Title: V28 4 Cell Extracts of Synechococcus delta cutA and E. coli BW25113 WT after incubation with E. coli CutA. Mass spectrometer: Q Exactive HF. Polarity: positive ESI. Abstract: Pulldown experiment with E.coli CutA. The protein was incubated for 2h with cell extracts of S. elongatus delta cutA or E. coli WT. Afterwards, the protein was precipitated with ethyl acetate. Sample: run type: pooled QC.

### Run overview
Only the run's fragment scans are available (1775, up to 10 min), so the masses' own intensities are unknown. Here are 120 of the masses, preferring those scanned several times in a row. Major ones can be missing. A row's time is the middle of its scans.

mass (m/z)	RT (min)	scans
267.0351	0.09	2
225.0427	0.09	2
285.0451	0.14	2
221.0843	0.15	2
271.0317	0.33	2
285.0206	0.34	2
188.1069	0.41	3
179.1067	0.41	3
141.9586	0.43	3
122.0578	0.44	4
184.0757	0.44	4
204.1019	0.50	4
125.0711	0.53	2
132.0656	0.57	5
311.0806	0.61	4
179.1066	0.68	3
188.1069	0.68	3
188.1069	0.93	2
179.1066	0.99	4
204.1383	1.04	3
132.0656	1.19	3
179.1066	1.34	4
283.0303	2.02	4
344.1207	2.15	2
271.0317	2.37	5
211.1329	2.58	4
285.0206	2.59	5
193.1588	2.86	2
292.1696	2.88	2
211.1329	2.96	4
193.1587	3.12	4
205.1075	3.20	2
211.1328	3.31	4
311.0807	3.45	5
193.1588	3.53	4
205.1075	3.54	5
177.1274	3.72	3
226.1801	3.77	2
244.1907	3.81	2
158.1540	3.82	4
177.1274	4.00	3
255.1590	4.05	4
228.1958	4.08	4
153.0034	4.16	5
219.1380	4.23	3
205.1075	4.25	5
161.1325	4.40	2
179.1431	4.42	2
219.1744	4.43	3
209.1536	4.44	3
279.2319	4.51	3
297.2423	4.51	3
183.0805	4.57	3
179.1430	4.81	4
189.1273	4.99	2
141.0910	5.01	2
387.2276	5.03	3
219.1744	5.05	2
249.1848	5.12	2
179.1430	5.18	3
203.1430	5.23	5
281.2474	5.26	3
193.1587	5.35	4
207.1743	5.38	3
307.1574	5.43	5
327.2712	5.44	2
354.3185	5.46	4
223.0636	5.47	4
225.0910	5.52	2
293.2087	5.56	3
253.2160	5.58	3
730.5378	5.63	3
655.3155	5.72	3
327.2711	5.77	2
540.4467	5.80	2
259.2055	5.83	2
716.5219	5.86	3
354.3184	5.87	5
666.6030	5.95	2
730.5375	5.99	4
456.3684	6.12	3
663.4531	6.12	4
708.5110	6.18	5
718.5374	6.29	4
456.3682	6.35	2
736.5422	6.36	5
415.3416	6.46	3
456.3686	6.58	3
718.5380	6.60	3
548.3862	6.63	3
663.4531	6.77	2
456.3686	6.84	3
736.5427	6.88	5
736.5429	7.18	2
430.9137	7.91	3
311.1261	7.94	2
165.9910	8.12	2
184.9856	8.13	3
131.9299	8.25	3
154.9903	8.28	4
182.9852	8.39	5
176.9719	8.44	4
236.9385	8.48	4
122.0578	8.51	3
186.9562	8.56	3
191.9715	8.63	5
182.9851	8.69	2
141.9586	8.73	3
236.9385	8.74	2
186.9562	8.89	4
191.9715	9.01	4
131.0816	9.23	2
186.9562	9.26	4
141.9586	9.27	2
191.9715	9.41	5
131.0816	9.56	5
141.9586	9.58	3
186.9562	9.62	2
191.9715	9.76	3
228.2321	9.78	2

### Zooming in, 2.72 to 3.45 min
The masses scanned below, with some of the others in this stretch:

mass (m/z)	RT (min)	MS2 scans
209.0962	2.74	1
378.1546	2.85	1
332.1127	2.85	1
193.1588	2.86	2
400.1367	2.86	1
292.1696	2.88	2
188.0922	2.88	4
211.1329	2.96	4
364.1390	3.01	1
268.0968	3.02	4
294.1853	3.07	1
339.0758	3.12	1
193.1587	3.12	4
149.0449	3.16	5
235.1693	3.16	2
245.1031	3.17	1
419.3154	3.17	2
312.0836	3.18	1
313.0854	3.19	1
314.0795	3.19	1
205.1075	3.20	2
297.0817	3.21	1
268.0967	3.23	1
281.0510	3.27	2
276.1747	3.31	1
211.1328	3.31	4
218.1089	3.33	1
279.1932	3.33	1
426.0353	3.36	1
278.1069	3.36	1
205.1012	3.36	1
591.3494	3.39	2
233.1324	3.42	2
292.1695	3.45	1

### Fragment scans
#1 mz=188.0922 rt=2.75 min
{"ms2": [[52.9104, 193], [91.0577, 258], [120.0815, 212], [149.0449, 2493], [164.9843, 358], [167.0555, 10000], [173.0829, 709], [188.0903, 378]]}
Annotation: Reads as siloxane background ion. Confidence 0.95.

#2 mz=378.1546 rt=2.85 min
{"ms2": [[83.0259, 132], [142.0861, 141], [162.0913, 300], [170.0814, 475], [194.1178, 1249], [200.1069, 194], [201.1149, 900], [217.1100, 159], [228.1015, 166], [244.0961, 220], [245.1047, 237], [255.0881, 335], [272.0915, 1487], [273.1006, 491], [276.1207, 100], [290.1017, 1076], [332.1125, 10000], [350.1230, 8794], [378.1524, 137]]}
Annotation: Tentative composition C19H24NO7+.

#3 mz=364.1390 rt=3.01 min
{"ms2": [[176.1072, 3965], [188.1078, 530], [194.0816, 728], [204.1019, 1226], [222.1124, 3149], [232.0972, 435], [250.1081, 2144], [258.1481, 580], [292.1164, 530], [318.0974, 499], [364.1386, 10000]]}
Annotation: The ion is C18H22NO7+. Confidence 0.95.
Fragment ions:
- 176.1072 = C11H14NO+
- 188.1078 = C12H14NO+
- 194.0816 = C10H12NO3+
- 204.1019 = C12H14NO2+
- 222.1124 = C12H16NO3+
- 232.0972 = C13H14NO3+
- 250.1081 = C13H16NO4+
- 318.0974 = C16H16NO6+
- 364.1386 = precursor

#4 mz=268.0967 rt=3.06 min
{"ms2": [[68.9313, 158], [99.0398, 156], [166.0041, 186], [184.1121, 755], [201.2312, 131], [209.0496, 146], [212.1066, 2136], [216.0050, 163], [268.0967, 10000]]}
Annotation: The ion is C16H14NO3+. Confidence 0.98. Class: Coumarins and derivatives.
Fragment ions:
- 184.1121 = C13H14N+
- 212.1066 = C14H14NO+
- 268.0967 = precursor

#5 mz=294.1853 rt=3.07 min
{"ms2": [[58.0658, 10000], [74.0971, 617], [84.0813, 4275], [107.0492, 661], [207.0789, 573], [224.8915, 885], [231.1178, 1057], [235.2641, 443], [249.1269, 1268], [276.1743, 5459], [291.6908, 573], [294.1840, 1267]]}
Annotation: Tentatively E-10-Hydroxyamitriptyline, CN(C)CCC=C1c2ccccc2CC(O)c2ccccc21 (C20H23NO, [M+H]+). Confidence 0.68. Class: Dibenzocycloheptenes.
Fragment ions:
- 58.0658 = C3H8N+
- 74.0971 = C4H12N+
- 84.0813 = C5H10N+
- 107.0492 = C7H7O+
- 231.1178 = C18H15+
- 294.1840 = precursor
Structure candidates for C20H23NO [M+H]+, most likely first:
- E-10-Hydroxyamitriptyline, CN(C)CCC=C1c2ccccc2CC(O)c2ccccc21 (0.68)
- CN(C)CCCC1(O)c2ccccc2C=Cc2ccccc21 (0.07)
- none of these (0.25)

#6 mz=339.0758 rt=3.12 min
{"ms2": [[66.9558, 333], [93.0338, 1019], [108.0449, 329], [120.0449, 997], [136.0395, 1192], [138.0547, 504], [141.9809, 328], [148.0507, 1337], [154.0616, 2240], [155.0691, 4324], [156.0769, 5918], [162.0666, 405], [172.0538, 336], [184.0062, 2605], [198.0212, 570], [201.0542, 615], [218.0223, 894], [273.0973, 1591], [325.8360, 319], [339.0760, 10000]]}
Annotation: Likely formula C13H14N4O5S ([M+H]+, ion C13H15N4O5S+). Confidence 0.99. Class: Benzene and substituted derivatives.
Fragment ions:
- 93.0338 = C6H5O+
- 108.0449 = C6H6NO+
- 120.0449 = C7H6NO+
- 136.0395 = C7H6NO2+
- 138.0547 = C7H8NO2+
- 141.9809 = CH4NO5S+
- 148.0507 = C7H6N3O+
- 154.0616 = C6H8N3O2+
- 155.0691 = C6H9N3O2+•
- 156.0769 = C6H10N3O2+
- 162.0666 = C8H8N3O+
- 172.0538 = C6H10N3OS+
- 184.0062 = C7H6NO3S+
- 339.0760 = precursor
Structure candidates for C13H14N4O5S [M+H]+, most likely first:
- COc1cc(NS(=O)(=O)c2ccc(NC=O)cc2)nc(OC)n1 (0.49)
- COc1cc(OC)nc(NS(=O)(=O)c2ccc(NC=O)cc2)n1 (in silico) (0.06)
- none of these (0.45)

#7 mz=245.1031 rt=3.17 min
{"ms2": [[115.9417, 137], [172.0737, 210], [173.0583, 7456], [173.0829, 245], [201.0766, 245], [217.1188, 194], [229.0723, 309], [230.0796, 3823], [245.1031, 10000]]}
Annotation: Likely formula C12H12N4O2 ([M+H]+, ion C12H13N4O2+). Confidence 0.90.
Fragment ions:
- 173.0583 = C9H7N3O+•
- 229.0723 = C11H9N4O2+
- 230.0796 = C11H10N4O2+•
- 245.1031 = precursor

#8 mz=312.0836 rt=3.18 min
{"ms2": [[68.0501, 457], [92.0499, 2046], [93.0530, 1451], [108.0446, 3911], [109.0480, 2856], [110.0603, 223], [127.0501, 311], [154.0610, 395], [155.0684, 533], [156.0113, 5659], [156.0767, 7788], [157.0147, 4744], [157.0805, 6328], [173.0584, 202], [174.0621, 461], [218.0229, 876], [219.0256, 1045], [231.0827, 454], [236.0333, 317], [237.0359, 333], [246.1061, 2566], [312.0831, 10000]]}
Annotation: Fragments with one fitting formula: 156.0767 C6H10N3O2+, 154.0610 C6H8N3O2+, 108.0446 C6H6NO+, 92.0499 C6H6N+, 68.0501 C4H6N+.

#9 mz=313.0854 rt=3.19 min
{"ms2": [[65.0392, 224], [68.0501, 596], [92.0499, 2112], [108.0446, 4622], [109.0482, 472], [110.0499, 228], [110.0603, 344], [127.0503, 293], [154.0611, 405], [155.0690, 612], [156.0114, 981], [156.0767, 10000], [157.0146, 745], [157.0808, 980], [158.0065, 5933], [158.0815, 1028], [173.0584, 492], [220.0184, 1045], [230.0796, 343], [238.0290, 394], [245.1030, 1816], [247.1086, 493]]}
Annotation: Fragments with one fitting formula: 158.0815 C7H12NO3+, 108.0446 C6H6NO+, 92.0499 C6H6N+, 68.0501 C4H6N+.

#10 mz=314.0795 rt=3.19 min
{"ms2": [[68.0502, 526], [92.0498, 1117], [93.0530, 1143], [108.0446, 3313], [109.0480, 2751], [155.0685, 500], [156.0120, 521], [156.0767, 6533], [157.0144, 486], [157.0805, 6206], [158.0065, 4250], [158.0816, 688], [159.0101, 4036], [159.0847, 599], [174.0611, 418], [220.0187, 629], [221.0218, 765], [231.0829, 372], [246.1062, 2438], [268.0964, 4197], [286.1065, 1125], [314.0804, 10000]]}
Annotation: Fragments with one fitting formula: 156.0767 C6H10N3O2+, 108.0446 C6H6NO+, 92.0498 C6H6N+.

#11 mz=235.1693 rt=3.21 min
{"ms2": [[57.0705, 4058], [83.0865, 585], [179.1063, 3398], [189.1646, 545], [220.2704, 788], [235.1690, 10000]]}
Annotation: Likely formula C15H22O2 ([M+H]+, ion C15H23O2+). Confidence 0.89.
Fragment ions:
- 57.0705 = C4H9+
- 83.0865 = C6H11+
- 179.1063 = C11H15O2+
- 189.1646 = C14H21+
- 235.1690 = precursor
Structure candidates for C15H22O2 [M+H]+, most likely first:
- 3,5-Ditert-butyl-4-hydroxybenzaldehyde, CC(C)(C)c1cc(C=O)cc(C(C)(C)C)c1O (0.41)
- 3,5-Di-tert-butylsalicylaldehyde, CC(C)(C)c1cc(C=O)c(O)c(C(C)(C)C)c1 (0.07)
- none of these (0.52)

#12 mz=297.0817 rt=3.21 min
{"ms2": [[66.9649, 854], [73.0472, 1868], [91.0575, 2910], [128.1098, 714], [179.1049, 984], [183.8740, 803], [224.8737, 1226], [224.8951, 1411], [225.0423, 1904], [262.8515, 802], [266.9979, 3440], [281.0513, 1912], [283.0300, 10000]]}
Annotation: Likely iron adduct ion: FeC10H25O4S+. Confidence 0.68.

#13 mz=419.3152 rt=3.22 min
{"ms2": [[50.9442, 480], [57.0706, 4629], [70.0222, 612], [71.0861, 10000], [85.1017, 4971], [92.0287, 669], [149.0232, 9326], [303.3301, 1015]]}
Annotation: Likely formula C26H42O4 ([M+H]+, ion C26H43O4+). Confidence 0.97. Class: Benzene and substituted derivatives.
Fragment ions:
- 57.0706 = C4H9+
- 71.0861 = C5H11+
- 85.1017 = C6H13+
- 149.0232 = C8H5O3+

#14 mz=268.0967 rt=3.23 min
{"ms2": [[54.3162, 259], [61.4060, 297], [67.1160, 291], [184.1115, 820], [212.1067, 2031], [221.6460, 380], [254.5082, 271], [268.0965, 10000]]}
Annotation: The ion is C16H14NO3+.

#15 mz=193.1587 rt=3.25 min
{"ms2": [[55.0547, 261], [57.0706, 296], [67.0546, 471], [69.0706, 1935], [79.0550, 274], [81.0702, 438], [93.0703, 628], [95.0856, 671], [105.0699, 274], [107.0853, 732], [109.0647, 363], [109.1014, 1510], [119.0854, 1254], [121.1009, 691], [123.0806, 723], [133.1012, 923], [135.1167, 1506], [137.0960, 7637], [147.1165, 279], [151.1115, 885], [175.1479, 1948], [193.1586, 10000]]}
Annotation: The ion is C13H21O+. Confidence 1.00.
Fragment ions:
- 67.0546 = C5H7+
- 69.0706 = C5H9+
- 81.0702 = C6H9+
- 93.0703 = C7H9+
- 95.0856 = C7H11+
- 107.0853 = C8H11+
- 109.0647 = C7H9O+
- 109.1014 = C8H13+
- 119.0854 = C9H11+
- 121.1009 = C9H13+
- 123.0806 = C8H11O+
- 133.1012 = C10H13+
- 135.1167 = C10H15+
- 137.0960 = C9H13O+
- 151.1115 = C10H15O+
- 175.1479 = C13H19+
- 193.1586 = precursor
Structure candidates, most likely first:
- Ionone, CC(=O)C=CC1C(C)=CCCC1(C)C as [M+H]+ (0.16)
- 2-(3-hydroxy-3-methylbutyl)-4,4-dimethylcyclohex-2-en-1-one, CC(C)(O)CCC1=CC(C)(C)CCC1=O as [M+H-H2O]+ (0.04)
- 2-butyl-4,4-dimethyl-6-methylidenecyclohex-2-en-1-one, C=C1CC(C)(C)C=C(CCCC)C1=O as [M+H]+ (0.03)
- none of these (0.77)

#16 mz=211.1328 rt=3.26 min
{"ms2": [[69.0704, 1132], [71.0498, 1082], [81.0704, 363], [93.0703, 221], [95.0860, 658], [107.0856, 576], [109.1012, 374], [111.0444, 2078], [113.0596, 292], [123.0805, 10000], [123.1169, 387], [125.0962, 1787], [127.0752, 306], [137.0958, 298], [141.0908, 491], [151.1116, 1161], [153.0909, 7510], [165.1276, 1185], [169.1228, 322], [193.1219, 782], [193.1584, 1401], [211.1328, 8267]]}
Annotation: The ion is C12H19O3+. Confidence 1.00.
Fragment ions:
- 69.0704 = C5H9+
- 71.0498 = C4H7O+
- 95.0860 = C7H11+
- 107.0856 = C8H11+
- 111.0444 = C6H7O2+
- 123.0805 = C8H11O+
- 125.0962 = C8H13O+
- 141.0908 = C8H13O2+
- 151.1116 = C10H15O+
- 153.0909 = C9H13O2+
- 165.1276 = C11H17O+
- 193.1219 = C12H17O2+
- 211.1328 = precursor

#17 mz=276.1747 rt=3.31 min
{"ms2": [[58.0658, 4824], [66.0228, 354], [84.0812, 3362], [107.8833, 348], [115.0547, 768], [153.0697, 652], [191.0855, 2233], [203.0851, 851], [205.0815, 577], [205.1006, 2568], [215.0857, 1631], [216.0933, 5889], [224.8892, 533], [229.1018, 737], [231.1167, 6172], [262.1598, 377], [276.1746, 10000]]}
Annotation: [M+H]+ of C20H21N, probably cyclobenzaprine, CN(C)CCC=C1c2ccccc2C=Cc2ccccc21. Confidence 0.76. Class: Dibenzocycloheptenes.
Fragment ions:
- 58.0658 = C3H8N+ dimethyliminium
- 84.0812 = C5H10N+
- 115.0547 = C9H7+
- 153.0697 = C12H9+
- 191.0855 = C15H11+
- 203.0851 = C16H11+ (piece *C=C1c2ccccc2C=Cc2ccccc21)
- 216.0933 = C17H12+•
- 231.1167 = C18H15+
- 262.1598 = C19H20N+
- 276.1746 = precursor
Structure candidates for C20H21N [M+H]+, most likely first:
- cyclobenzaprine, CN(C)CCC=C1c2ccccc2C=Cc2ccccc21 (0.76)
- none of these (0.24)

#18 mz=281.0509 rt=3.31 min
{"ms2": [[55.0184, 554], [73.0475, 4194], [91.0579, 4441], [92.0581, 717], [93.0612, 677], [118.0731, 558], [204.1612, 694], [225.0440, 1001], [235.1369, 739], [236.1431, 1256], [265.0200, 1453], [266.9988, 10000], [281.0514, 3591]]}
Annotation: Reads as siloxane background ion. Confidence 0.95.

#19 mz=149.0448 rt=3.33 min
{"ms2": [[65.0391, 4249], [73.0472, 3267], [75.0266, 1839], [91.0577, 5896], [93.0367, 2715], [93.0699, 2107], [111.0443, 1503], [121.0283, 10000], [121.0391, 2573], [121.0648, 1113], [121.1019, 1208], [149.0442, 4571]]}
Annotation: Fragments with one fitting formula: 111.0443 C6H7O2+.

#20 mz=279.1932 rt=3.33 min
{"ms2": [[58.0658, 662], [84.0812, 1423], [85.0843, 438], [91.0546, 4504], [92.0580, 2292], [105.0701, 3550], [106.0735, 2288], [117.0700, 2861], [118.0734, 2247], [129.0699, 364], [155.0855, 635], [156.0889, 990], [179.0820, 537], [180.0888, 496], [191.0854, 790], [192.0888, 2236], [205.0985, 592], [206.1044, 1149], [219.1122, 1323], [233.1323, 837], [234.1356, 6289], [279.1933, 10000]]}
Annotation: Mass differences fit C2H7N to 234.1356. Fragments with one fitting formula: 84.0812 C5H10N+. Commonly read as 84.0812 (lysine or pipecolate immonium), though other structures fit.

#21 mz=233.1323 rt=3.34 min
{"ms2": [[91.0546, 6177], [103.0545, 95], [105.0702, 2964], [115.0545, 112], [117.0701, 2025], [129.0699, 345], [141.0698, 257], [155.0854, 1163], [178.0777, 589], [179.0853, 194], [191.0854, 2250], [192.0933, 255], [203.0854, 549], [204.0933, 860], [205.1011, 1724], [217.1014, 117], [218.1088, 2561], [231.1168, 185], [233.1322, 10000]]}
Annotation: The ion is C18H17+. Confidence 1.00.
Fragment ions:
- 91.0546 = C7H7+
- 105.0702 = C8H9+
- 117.0701 = C9H9+
- 129.0699 = C10H9+
- 141.0698 = C11H9+
- 155.0854 = C12H11+
- 191.0854 = C15H11+
- 203.0854 = C16H11+
- 204.0933 = C16H12+•
- 205.1011 = C16H13+
- 218.1088 = C17H14+•
- 233.1322 = precursor
Structure candidates, most likely first:
- C=CC=C1c2ccccc2CCc2ccccc21 as [M+H]+ (0.11)
- OCCC=C1c2ccccc2CCc2ccccc21 as [M+H-H2O]+ (0.03)
- none of these (0.86)

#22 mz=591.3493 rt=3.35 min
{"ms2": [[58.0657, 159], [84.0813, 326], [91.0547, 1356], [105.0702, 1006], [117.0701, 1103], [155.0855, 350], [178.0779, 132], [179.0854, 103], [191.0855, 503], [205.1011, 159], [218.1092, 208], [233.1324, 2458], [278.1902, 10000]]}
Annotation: Fragments with one fitting formula: 117.0701 C9H9+, 105.0702 C8H9+, 91.0547 C7H7+. Candidate ion formulas, none certain: C28H51N2O11+, score 0.14.

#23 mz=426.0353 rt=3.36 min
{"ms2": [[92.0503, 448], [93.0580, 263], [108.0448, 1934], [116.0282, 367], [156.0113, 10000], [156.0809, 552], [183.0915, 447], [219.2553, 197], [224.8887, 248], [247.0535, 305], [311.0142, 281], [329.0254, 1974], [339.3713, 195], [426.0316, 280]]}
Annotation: Likely formula C15H15N5O4S3 ([M+H]+, ion C15H16N5O4S3+). Confidence 1.00. Class: Benzene and substituted derivatives.
Fragment ions:
- 92.0503 = C6H6N+
- 108.0448 = C6H6NO+
- 156.0113 = C6H6NO2S+
- 156.0809 = C11H10N+
- 329.0254 = C10H11N5O4S2+•
Structure candidates for C15H15N5O4S3 [M+H]+, most likely first:
- Cc1nnc(NS(=O)(=O)c2ccc(NS(=O)(=O)c3ccc(N)cc3)cc2)s1 (in silico) (0.22)
- none of these (0.78)

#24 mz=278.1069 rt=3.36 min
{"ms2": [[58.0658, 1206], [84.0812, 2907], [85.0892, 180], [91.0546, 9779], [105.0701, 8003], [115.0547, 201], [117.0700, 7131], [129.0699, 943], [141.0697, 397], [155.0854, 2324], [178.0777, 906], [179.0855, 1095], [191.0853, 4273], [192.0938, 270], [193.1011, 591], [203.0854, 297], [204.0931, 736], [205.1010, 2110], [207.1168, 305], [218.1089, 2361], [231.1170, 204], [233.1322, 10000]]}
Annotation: Fragments with one fitting formula: 155.0854 C12H11+, 129.0699 C10H9+, 117.0700 C9H9+, 105.0701 C8H9+, 91.0546 C7H7+, 84.0812 C5H10N+. Commonly read as 91.0546 (benzyl or tropylium), 84.0812 (lysine or pipecolate immonium), though other structures fit.

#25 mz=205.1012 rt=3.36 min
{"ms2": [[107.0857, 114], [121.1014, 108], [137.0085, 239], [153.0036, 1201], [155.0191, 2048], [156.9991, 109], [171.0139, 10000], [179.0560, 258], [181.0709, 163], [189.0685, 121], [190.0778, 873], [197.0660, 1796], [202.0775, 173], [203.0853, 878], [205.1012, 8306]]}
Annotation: The ion is C16H13+. Possibly formed in the source. Much of the strong signal is not assigned to this ion.

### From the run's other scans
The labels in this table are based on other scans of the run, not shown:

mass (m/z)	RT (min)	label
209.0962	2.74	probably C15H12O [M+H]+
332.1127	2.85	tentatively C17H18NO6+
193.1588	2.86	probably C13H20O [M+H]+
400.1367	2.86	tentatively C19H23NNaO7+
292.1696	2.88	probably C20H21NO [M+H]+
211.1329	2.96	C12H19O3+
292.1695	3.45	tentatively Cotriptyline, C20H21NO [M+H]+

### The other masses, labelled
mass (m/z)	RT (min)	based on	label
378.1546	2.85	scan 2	tentatively C19H24NO7+
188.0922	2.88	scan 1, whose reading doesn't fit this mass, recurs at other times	unlabelled (perhaps background, or a peak's tail)
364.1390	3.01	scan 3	C18H22NO7+
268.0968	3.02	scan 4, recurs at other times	C16H14NO3+ (perhaps background, or a peak's tail)
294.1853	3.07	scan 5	tentatively E-10-Hydroxyamitriptyline, C20H23NO [M+H]+
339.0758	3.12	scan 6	probably C13H14N4O5S [M+H]+
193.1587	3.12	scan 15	C13H21O+
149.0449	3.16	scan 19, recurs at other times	unlabelled (perhaps background, or a peak's tail)
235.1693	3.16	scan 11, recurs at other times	probably C15H22O2 [M+H]+ (perhaps background, or a peak's tail)
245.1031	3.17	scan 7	probably C12H12N4O2 [M+H]+
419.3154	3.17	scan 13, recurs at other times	probably C26H42O4 [M+H]+ (perhaps background, or a peak's tail)
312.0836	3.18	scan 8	unlabelled
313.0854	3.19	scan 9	unlabelled
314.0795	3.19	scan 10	unlabelled
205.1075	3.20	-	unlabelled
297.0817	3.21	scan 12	probably an iron adduct ion
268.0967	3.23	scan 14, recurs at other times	probably C16H14NO3+ (perhaps background, or a peak's tail)
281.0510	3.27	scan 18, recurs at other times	probably a siloxane background ion (perhaps background, or a peak's tail)
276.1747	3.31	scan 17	likely cyclobenzaprine, C20H21N [M+H]+
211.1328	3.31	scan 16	C12H19O3+
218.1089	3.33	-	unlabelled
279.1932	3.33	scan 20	unlabelled
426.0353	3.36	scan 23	probably C15H15N5O4S3 [M+H]+
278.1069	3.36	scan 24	unlabelled
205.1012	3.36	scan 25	probably C16H13+ (the spectrum may be mixed)
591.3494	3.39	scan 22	unlabelled
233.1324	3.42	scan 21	C18H17+